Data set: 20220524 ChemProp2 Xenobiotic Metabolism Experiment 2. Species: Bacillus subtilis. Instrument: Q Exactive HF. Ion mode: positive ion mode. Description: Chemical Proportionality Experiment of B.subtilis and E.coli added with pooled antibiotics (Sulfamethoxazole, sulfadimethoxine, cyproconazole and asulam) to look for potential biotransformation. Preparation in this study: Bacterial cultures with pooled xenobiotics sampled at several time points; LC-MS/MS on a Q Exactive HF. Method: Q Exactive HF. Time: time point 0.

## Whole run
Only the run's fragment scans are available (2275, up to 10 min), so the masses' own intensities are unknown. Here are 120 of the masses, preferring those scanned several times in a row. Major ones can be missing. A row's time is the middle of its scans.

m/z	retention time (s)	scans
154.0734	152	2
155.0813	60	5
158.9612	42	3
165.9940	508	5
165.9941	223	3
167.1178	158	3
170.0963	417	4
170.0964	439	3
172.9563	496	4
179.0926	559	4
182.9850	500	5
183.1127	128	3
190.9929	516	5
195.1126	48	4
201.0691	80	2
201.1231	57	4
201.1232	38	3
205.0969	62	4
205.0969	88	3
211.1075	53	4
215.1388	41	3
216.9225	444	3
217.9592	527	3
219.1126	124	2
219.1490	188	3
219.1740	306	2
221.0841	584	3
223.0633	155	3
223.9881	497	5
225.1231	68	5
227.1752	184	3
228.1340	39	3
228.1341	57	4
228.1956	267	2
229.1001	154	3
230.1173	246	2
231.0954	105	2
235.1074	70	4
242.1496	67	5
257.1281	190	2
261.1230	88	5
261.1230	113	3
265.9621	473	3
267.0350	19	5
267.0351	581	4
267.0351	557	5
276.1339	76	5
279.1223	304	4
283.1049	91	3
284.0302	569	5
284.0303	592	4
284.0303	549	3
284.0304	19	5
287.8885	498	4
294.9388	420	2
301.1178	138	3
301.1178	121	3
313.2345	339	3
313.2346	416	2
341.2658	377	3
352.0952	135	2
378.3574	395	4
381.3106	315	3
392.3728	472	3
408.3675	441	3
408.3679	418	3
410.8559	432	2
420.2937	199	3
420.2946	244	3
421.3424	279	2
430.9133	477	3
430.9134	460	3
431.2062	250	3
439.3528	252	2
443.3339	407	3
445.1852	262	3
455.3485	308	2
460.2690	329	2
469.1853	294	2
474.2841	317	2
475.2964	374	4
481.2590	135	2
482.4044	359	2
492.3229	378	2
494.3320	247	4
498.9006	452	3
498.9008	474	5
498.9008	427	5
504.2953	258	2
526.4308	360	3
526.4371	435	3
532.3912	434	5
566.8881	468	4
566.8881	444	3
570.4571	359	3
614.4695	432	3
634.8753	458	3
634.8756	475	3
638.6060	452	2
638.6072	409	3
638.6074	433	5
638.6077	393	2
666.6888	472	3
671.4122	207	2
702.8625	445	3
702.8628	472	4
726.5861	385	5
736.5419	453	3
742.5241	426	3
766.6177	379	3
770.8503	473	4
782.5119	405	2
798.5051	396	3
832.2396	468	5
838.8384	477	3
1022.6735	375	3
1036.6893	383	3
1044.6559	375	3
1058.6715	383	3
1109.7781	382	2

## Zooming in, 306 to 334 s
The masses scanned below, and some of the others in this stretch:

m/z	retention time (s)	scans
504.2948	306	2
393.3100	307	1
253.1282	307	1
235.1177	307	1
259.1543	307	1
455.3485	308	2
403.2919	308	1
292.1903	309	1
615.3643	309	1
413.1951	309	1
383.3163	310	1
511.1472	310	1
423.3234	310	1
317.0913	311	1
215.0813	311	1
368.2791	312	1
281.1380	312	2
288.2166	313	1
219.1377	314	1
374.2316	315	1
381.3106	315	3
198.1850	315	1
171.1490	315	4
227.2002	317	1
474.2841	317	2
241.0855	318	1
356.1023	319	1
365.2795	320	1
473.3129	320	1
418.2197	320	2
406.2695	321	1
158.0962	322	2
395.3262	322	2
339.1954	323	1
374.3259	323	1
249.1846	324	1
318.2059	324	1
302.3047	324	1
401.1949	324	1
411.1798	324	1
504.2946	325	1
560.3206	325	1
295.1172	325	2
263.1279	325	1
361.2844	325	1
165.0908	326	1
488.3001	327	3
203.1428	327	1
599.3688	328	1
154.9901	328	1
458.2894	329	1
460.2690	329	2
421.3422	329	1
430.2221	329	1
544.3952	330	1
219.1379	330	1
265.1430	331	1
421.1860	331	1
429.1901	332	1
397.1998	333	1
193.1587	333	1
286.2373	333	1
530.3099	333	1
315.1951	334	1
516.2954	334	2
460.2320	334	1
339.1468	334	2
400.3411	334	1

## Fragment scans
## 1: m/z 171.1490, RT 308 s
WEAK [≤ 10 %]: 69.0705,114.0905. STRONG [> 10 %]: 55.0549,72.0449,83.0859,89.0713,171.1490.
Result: Ion C9H19N2O+, likely [M+H]+ of C9H18N2O; structure open.
Annotated peaks:
  55.0549 = C4H7+ (loss of C5H12N2O)
  72.0449 = C3H6NO+ (loss of C6H13N)
  83.0859 = C6H11+ (loss of C3H8N2O)
  89.0713 = C3H9N2O+ (loss of C6H10)
  171.1490 = C9H19N2O+ (precursor)
Ranked candidates for C9H18N2O [M+H]+:
  3-Cyclohexyl-1,1-dimethylurea, CN(C)C(=O)NC1CCCCC1: 0.28
  other: 0.72

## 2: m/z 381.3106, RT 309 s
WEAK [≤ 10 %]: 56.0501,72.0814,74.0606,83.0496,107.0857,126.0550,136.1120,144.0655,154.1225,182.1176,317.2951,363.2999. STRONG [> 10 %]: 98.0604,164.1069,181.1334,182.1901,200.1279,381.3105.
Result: Ion C22H41N2O3+, likely [M+H]+ of C22H40N2O3; structure open.
Annotated peaks:
  56.0501 = C3H6N+
  72.0814 = C4H10N+
  74.0606 = C3H8NO+
  83.0496 = C5H7O+
  98.0604 = C5H8NO+
  126.0550 = C6H8NO2+
  136.1120 = C9H14N+
  144.0655 = C6H10NO3+
  154.1225 = C9H16NO+
  164.1069 = C10H14NO+
  181.1334 = C10H17N2O+
  182.1176 = C10H16NO2+ (loss of C12H25NO)
  182.1901 = C12H24N+ (loss of C10H17NO3)
  200.1279 = C10H18NO3+ (loss of C12H23N)
  363.2999 = C22H39N2O2+ (loss of H2O)
  381.3105 = C22H41N2O3+ (precursor)
Ranked candidates for C22H40N2O3 [M+H]+:
  CC1(C)CC2(CC(C)(C)N1O)OC1(CCCCCCCCCCC1)NC2=O: 0.29
  CC1(C)CC2(CC(C)(CO)N1)OC1(CCCCCCCCCCC1)NC2=O (in silico): 0.04
  other: 0.67

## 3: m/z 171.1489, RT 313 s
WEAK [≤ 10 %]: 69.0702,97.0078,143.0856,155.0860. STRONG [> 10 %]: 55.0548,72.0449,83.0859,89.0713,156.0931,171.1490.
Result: Ion C9H19N2O+, likely [M+H]+ of C9H18N2O; structure open.
Annotated peaks:
  55.0548 = C4H7+ (loss of C5H12N2O)
  69.0702 = C5H9+ (loss of C4H10N2O)
  72.0449 = C3H6NO+ (loss of C6H13N)
  83.0859 = C6H11+ (loss of C3H8N2O)
  89.0713 = C3H9N2O+ (loss of C6H10)
  171.1490 = C9H19N2O+ (precursor)
Ranked candidates for C9H18N2O [M+H]+:
  3-Cyclohexyl-1,1-dimethylurea, CN(C)C(=O)NC1CCCCC1: 0.28
  other: 0.72

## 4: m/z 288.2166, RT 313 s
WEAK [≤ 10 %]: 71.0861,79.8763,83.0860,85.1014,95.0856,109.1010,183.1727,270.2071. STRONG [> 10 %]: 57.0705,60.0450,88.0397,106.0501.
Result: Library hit: CCCCCCCCCCCC(=O)NC(CO)C(=O)O; C15H29NO4; [M+H]+. Branching and double-bond position are not determined by this spectrum.
Annotated peaks:
  57.0705 = C4H9+
  60.0450 = C2H6NO+
  71.0861 = C5H11+
  83.0860 = C6H11+
  85.1014 = C6H13+
  88.0397 = C3H6NO2+
  95.0856 = C7H11+ (loss of C8H19NO4)
  106.0501 = C3H8NO3+ (loss of C12H22O)
  109.1010 = C8H13+ (loss of C7H17NO4)
  270.2071 = C15H28NO3+ (loss of H2O)

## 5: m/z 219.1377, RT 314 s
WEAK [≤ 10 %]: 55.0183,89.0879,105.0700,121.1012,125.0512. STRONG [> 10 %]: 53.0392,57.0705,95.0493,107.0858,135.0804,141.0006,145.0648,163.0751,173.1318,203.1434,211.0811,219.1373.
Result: Ion C14H19O2+, likely [M+H]+ of C14H18O2; structure open.
Annotated peaks:
  53.0392 = C4H5+ (loss of C10H14O2)
  55.0183 = C3H3O+ (loss of C11H16O)
  57.0705 = C4H9+ (loss of C10H10O2)
  95.0493 = C6H7O+ (loss of C8H12O)
  105.0700 = C8H9+ (loss of C6H10O2)
  107.0858 = C8H11+ (loss of C6H8O2)
  121.1012 = C9H13+ (loss of C5H6O2)
  135.0804 = C9H11O+ (loss of C5H8O)
  145.0648 = C10H9O+ (loss of C4H10O)
  163.0751 = C10H11O2+ (loss of C4H8)
  173.1318 = C13H17+ (loss of CH2O2)
  219.1373 = C14H19O2+ (precursor)

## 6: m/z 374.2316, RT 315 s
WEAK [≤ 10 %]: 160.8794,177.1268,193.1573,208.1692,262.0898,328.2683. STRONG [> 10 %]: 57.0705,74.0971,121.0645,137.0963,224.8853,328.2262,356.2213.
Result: Ion formula probably C22H32NO4+.
Annotated peaks:
  57.0705 = C4H9+
  74.0971 = C4H12N+
  121.0645 = C8H9O+
  137.0963 = C9H13O+
  177.1268 = C12H17O+ (loss of C10H15NO3)
  208.1692 = C13H22NO+ (loss of C9H10O3)
  356.2213 = C22H30NO3+ (loss of H2O)

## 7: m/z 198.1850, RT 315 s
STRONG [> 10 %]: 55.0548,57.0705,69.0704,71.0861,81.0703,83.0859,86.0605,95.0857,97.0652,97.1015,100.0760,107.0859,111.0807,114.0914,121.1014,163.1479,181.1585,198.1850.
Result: The ion is C12H24NO+. Class: Fatty Acyls.
Annotated peaks:
  55.0548 = C4H7+ (loss of C8H17NO)
  57.0705 = C4H9+ (loss of C8H15NO)
  69.0704 = C5H9+ (loss of C7H15NO)
  71.0861 = C5H11+ (loss of C7H13NO)
  81.0703 = C6H9+ (loss of C6H15NO)
  83.0859 = C6H11+ (loss of C6H13NO)
  86.0605 = C4H8NO+ (loss of C8H16)
  95.0857 = C7H11+ (loss of C5H13NO)
  97.0652 = C6H9O+ (loss of C6H15N)
  97.1015 = C7H13+ (loss of C5H11NO)
  100.0760 = C5H10NO+ (loss of C7H14)
  107.0859 = C8H11+
  111.0807 = C7H11O+ (loss of C5H13N)
  114.0914 = C6H12NO+ (loss of C6H12)
  121.1014 = C9H13+
  163.1479 = C12H19+ (loss of H2O + NH3)
  181.1585 = C12H21O+ (loss of NH3)
  198.1850 = C12H24NO+ (precursor)
Ranked candidates for C12H25NO2 [M+H-H2O]+:
  3-hydroxydodecanamide, CCCCCCCCCC(O)CC(N)=O: 0.07
  CCCCCCC(O)CCCCC(N)=O (in silico): 0.03
  other: 0.90

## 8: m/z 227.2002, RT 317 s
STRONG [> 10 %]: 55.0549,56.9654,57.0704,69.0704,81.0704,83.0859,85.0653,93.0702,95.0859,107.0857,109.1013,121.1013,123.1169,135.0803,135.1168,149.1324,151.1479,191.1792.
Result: Ion C14H27O2+, likely [M+H]+ of C14H26O2; structure open.
Annotated peaks:
  55.0549 = C4H7+ (loss of C10H20O2)
  57.0704 = C4H9+ (loss of C10H18O2)
  69.0704 = C5H9+ (loss of C9H18O2)
  81.0704 = C6H9+ (loss of C8H18O2)
  83.0859 = C6H11+ (loss of C8H16O2)
  85.0653 = C5H9O+ (loss of C9H18O)
  93.0702 = C7H9+
  95.0859 = C7H11+ (loss of C7H16O2)
  107.0857 = C8H11+
  109.1013 = C8H13+ (loss of C6H14O2)
  121.1013 = C9H13+
  123.1169 = C9H15+ (loss of C5H12O2)
  149.1324 = C11H17+
  151.1479 = C11H19+ (loss of C3H8O2)
  191.1792 = C14H23+ (loss of 2 H2O)

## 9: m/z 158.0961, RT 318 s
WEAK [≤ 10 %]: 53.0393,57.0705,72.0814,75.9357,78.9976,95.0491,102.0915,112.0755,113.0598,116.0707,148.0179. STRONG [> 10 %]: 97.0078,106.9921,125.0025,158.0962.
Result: Ion formula probably C11H12N+. May be an in-source fragment.

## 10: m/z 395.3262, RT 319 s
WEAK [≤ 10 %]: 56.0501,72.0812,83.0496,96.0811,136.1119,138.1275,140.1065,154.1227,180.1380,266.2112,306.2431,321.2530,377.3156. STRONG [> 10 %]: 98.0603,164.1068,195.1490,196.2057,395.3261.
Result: The ion is C23H43N2O3+.
Annotated peaks:
  56.0501 = C3H6N+
  72.0812 = C4H10N+
  83.0496 = C5H7O+
  96.0811 = C6H10N+
  98.0603 = C5H8NO+
  136.1119 = C9H14N+
  138.1275 = C9H16N+
  140.1065 = C8H14NO+
  154.1227 = C9H16NO+
  164.1068 = C10H14NO+
  180.1380 = C11H18NO+
  195.1490 = C11H19N2O+
  196.2057 = C13H26N+ (loss of C10H17NO3)
  266.2112 = C16H28NO2+ (loss of C7H15NO)
  306.2431 = C19H32NO2+ (loss of C4H11NO)
  321.2530 = C19H33N2O2+ (loss of C4H10O)
  377.3156 = C23H41N2O2+ (loss of H2O)
  395.3261 = C23H43N2O3+ (precursor)
Ranked candidates for C23H42N2O3 [M+H]+:
  CN1C(=O)C2(CC(C)(C)N(O)C(C)(C)C2)OC12CCCCCCCCCCC2 (in silico): 0.12
  other: 0.88

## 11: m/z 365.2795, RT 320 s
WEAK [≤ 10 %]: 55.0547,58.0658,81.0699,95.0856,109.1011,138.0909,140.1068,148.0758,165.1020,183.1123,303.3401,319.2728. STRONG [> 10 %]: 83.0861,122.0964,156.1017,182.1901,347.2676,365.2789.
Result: The ion is C21H37N2O3+.
Annotated peaks:
  55.0547 = C4H7+
  58.0658 = C3H8N+
  81.0699 = C6H9+
  83.0861 = C6H11+
  95.0856 = C7H11+
  109.1011 = C8H13+
  122.0964 = C8H12N+
  138.0909 = C8H12NO+
  140.1068 = C8H14NO+
  148.0758 = C9H10NO+
  156.1017 = C8H14NO2+
  165.1020 = C9H13N2O+
  182.1901 = C12H24N+ (loss of C9H13NO3)
  183.1123 = C9H15N2O2+ (loss of C12H22O)
  365.2789 = C21H37N2O3+ (precursor)

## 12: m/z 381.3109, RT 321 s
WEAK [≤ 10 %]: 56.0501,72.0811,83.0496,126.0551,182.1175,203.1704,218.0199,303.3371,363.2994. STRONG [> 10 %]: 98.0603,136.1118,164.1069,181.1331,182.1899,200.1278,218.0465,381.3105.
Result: Ion C22H41N2O3+, likely [M+H]+ of C22H40N2O3; structure open.
Annotated peaks:
  56.0501 = C3H6N+
  72.0811 = C4H10N+
  83.0496 = C5H7O+
  98.0603 = C5H8NO+
  126.0551 = C6H8NO2+
  136.1118 = C9H14N+
  164.1069 = C10H14NO+
  181.1331 = C10H17N2O+
  182.1175 = C10H16NO2+ (loss of C12H25NO)
  182.1899 = C12H24N+ (loss of C10H17NO3)
  200.1278 = C10H18NO3+ (loss of C12H23N)
  381.3105 = C22H41N2O3+ (precursor)
Ranked candidates for C22H40N2O3 [M+H]+:
  CC1(C)CC2(CC(C)(C)N1O)OC1(CCCCCCCCCCC1)NC2=O: 0.29
  CC1(C)CC2(CC(C)(CO)N1)OC1(CCCCCCCCCCC1)NC2=O (in silico): 0.04
  other: 0.67

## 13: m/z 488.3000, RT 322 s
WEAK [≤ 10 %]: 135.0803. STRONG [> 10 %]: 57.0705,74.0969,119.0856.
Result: Ion formula probably C28H42NO6+. This scan alone may not settle the call.
Annotated peaks:
  57.0705 = C4H9+
  74.0969 = C4H12N+
  119.0856 = C9H11+
  135.0803 = C9H11O+

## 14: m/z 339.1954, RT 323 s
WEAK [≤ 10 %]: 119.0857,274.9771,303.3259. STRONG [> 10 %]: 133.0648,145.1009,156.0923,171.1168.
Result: The ion is C22H27O3+.
Annotated peaks:
  119.0857 = C9H11+
  133.0648 = C9H9O+
  145.1009 = C11H13+ (loss of C11H14O3)
  171.1168 = C13H15+ (loss of C9H12O3)

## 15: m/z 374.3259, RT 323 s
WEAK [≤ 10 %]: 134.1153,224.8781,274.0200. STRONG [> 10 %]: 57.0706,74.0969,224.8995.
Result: Ion formula probably C21H44NO4+.
Annotated peaks:
  57.0706 = C4H9+
  74.0969 = C4H12N+
Ranked candidates for C21H40O4 [M+NH4]+:
  [(Z)-Octadec-9-Enyl] (2r)-2,3-Bis(Oxidanyl)propanoate, CCCCCCCCC=CCCCCCCCCOC(=O)C(O)CO: 0.11
  other: 0.89

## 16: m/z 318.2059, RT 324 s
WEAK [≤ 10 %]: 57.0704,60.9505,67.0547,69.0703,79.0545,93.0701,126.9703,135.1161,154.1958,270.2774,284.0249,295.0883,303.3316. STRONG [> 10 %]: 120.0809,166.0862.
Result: The ion is C19H28NO3+. Class: Carboxylic acids and derivatives.
Annotated peaks:
  69.0703 = C5H9+
  120.0809 = C8H10N+ (loss of C11H18O3)
  135.1161 = C10H15+ (loss of C9H13NO3)
  166.0862 = C9H12NO2+ (loss of C10H16O)

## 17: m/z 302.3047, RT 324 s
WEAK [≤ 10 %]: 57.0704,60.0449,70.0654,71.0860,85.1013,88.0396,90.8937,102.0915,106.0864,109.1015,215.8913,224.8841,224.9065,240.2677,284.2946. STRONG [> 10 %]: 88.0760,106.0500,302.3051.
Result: The ion is C18H40NO2+.
Annotated peaks:
  57.0704 = C4H9+
  71.0860 = C5H11+
  85.1013 = C6H13+
  109.1015 = C8H13+
  240.2677 = C16H34N+ (loss of C2H6O2)
  284.2946 = C18H38NO+ (loss of H2O)
  302.3051 = C18H40NO2+ (precursor)

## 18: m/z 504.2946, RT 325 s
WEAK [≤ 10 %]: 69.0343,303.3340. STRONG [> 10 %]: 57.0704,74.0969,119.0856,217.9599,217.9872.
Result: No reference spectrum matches. No confident formula. Low-mass fragments fit 119.0856 C9H11+, 74.0969 C4H12N+.

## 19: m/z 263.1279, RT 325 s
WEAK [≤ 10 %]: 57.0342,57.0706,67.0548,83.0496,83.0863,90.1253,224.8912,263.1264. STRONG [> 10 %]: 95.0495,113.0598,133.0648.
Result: The ion is C15H19O4+.
Annotated peaks:
  67.0548 = C5H7+ (loss of C10H12O4)
  83.0496 = C5H7O+ (loss of C10H12O3)
  95.0495 = C6H7O+ (loss of C9H12O3)
  113.0598 = C6H9O2+ (loss of C9H10O2)
  133.0648 = C9H9O+ (loss of C6H10O3)
  263.1264 = C15H19O4+ (precursor)

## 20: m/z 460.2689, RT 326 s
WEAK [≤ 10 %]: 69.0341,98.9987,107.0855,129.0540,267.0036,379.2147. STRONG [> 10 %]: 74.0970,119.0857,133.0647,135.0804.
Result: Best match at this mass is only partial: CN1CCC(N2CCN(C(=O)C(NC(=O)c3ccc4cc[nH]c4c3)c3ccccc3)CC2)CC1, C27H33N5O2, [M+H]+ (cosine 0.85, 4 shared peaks). Formula candidates: C26H38NO6+, score 0.71. Assuming C26H38NO6+: assigned ions: 135.0804 C9H11O+, 133.0647 C9H9O+, 119.0857 C9H11+, 107.0855 C8H11+, 74.0970 C4H12N+, 69.0341 C4H5O+.

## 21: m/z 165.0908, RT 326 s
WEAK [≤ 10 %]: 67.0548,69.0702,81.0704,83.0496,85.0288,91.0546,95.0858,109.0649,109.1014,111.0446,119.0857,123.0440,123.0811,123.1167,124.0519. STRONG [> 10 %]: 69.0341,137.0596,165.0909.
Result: The ion is C10H13O2+.
Annotated peaks:
  67.0548 = C5H7+ (loss of C5H6O2)
  69.0341 = C4H5O+ (loss of C6H8O)
  81.0704 = C6H9+ (loss of C4H4O2)
  83.0496 = C5H7O+ (loss of C5H6O)
  95.0858 = C7H11+ (loss of C3H2O2)
  109.0649 = C7H9O+ (loss of C3H4O)
  109.1014 = C8H13+ (loss of C2O2)
  119.0857 = C9H11+ (loss of CH2O2)
  123.0440 = C7H7O2+ (loss of C3H6)
  137.0596 = C8H9O2+ (loss of C2H4)
  165.0909 = C10H13O2+ (precursor)

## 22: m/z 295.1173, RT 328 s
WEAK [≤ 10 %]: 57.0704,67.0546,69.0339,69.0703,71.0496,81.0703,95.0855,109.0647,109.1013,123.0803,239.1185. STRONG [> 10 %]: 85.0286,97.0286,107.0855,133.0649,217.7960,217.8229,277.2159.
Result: The ion is C15H19O6+.
Annotated peaks:
  57.0704 = C4H9+
  67.0546 = C5H7+
  69.0339 = C4H5O+
  69.0703 = C5H9+
  71.0496 = C4H7O+
  81.0703 = C6H9+
  85.0286 = C4H5O2+
  95.0855 = C7H11+
  97.0286 = C5H5O2+ (loss of C10H14O4)
  107.0855 = C8H11+ (loss of C7H8O6)
  109.0647 = C7H9O+ (loss of C8H10O5)
  109.1013 = C8H13+ (loss of C7H6O6)
  123.0803 = C8H11O+ (loss of C7H8O5)
  133.0649 = C9H9O+ (loss of C6H10O5)

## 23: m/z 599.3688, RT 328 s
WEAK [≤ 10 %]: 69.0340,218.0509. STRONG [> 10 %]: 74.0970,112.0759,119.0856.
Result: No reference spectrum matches. No confident formula. Low-mass fragments fit 119.0856 C9H11+, 112.0759 C6H10NO+.

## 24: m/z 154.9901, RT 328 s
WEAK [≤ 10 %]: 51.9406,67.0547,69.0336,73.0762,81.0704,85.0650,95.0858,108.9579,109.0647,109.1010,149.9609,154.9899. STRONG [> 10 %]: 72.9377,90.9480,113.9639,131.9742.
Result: Likely inorganic or metal-containing ion.

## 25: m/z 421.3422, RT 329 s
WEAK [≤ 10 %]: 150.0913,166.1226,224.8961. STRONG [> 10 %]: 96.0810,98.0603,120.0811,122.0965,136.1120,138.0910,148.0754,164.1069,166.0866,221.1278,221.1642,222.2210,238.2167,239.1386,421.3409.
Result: Ion formula probably C25H45N2O3+.
Annotated peaks:
  96.0810 = C6H10N+
  98.0603 = C5H8NO+
  120.0811 = C8H10N+
  122.0965 = C8H12N+
  136.1120 = C9H14N+
  138.0910 = C8H12NO+
  148.0754 = C9H10NO+
  150.0913 = C9H12NO+
  164.1069 = C10H14NO+
  166.0866 = C9H12NO2+
  166.1226 = C10H16NO+
  221.1278 = C12H17N2O2+
  221.1642 = C13H21N2O+
  222.2210 = C15H28N+ (loss of C10H17NO3)
  238.2167 = C15H28NO+ (loss of C10H17NO2)
  239.1386 = C12H19N2O3+ (loss of C13H26)
  421.3409 = C25H45N2O3+ (precursor)

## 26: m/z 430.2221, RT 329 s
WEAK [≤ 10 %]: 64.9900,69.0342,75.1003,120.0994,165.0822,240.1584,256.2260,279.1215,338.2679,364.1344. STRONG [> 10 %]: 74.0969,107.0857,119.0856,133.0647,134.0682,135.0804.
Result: Ion formula probably C24H32NO6+.
Annotated peaks:
  69.0342 = C4H5O+
  107.0857 = C8H11+
  119.0856 = C9H11+
  133.0647 = C9H9O+
  135.0804 = C9H11O+

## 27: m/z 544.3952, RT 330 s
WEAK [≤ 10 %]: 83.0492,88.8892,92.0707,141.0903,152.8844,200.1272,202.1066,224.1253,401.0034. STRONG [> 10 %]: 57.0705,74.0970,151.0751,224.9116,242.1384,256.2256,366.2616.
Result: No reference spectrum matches. No confident formula. Low-mass fragments fit 92.0707 C3H10NO2+, 83.0492 C5H7O+.

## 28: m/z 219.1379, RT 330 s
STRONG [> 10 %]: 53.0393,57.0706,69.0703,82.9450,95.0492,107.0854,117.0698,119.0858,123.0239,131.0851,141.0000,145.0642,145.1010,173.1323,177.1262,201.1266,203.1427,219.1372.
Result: The ion is C14H19O2+.
Annotated peaks:
  53.0393 = C4H5+ (loss of C10H14O2)
  57.0706 = C4H9+ (loss of C10H10O2)
  69.0703 = C5H9+ (loss of C9H10O2)
  95.0492 = C6H7O+ (loss of C8H12O)
  107.0854 = C8H11+ (loss of C6H8O2)
  117.0698 = C9H9+ (loss of C5H10O2)
  119.0858 = C9H11+ (loss of C5H8O2)
  131.0851 = C10H11+ (loss of C4H8O2)
  145.0642 = C10H9O+ (loss of C4H10O)
  145.1010 = C11H13+ (loss of C3H6O2)
  173.1323 = C13H17+ (loss of CH2O2)
  201.1266 = C14H17O+ (loss of H2O)
  219.1372 = C14H19O2+ (precursor)

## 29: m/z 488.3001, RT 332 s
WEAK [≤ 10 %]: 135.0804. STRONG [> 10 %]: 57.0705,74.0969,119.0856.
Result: Ion formula probably C28H42NO6+. This scan alone may not settle the call.
Annotated peaks:
  57.0705 = C4H9+
  74.0969 = C4H12N+
  119.0856 = C9H11+
  135.0804 = C9H11O+

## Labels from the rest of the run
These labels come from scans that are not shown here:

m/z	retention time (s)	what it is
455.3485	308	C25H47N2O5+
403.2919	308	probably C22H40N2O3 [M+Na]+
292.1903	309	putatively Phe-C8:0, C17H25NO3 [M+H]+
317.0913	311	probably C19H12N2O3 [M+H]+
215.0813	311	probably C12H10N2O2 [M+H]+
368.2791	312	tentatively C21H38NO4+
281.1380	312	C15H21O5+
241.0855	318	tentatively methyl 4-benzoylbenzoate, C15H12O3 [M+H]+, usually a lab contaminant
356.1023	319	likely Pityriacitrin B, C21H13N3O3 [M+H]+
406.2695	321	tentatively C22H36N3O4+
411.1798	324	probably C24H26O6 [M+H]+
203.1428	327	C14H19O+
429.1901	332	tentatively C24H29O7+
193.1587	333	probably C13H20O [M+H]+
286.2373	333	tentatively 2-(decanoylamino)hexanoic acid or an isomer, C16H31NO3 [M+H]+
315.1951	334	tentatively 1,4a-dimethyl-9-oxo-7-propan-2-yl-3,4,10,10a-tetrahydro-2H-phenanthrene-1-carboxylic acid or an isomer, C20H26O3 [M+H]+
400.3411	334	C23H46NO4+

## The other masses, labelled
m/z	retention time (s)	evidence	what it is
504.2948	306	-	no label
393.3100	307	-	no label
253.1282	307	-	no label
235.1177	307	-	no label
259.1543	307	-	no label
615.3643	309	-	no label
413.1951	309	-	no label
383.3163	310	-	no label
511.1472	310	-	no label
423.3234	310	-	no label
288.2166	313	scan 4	putatively CCCCCCCCCCCC(=O)NC(CO)C(=O)O or an isomer, C15H29NO4 [M+H]+
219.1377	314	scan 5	probably C14H18O2 [M+H]+
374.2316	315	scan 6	tentatively C22H32NO4+
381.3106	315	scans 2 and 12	probably C22H40N2O3 [M+H]+
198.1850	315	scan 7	C12H24NO+
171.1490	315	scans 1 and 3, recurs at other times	probably C9H18N2O [M+H]+ (perhaps background, or a peak's tail)
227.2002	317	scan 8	probably C14H26O2 [M+H]+
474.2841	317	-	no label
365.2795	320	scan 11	C21H37N2O3+
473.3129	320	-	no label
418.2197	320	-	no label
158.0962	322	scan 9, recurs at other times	tentatively C11H12N+ (perhaps background, or a peak's tail)
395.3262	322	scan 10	C23H43N2O3+
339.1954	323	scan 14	C22H27O3+
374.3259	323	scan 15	tentatively C21H44NO4+
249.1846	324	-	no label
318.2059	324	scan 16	C19H28NO3+
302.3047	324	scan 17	C18H40NO2+
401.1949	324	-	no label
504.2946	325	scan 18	no label
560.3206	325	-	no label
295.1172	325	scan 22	C15H19O6+
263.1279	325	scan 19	C15H19O4+
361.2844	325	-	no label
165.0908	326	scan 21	C10H13O2+
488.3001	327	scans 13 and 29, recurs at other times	tentatively C28H42NO6+ (perhaps background, or a peak's tail)
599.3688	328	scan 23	no label
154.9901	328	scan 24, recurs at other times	probably an inorganic or metal-containing ion (perhaps background, or a peak's tail)
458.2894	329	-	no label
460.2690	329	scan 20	no label
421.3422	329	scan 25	tentatively C25H45N2O3+
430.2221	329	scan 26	tentatively C24H32NO6+
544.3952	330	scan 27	no label
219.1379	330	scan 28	C14H19O2+
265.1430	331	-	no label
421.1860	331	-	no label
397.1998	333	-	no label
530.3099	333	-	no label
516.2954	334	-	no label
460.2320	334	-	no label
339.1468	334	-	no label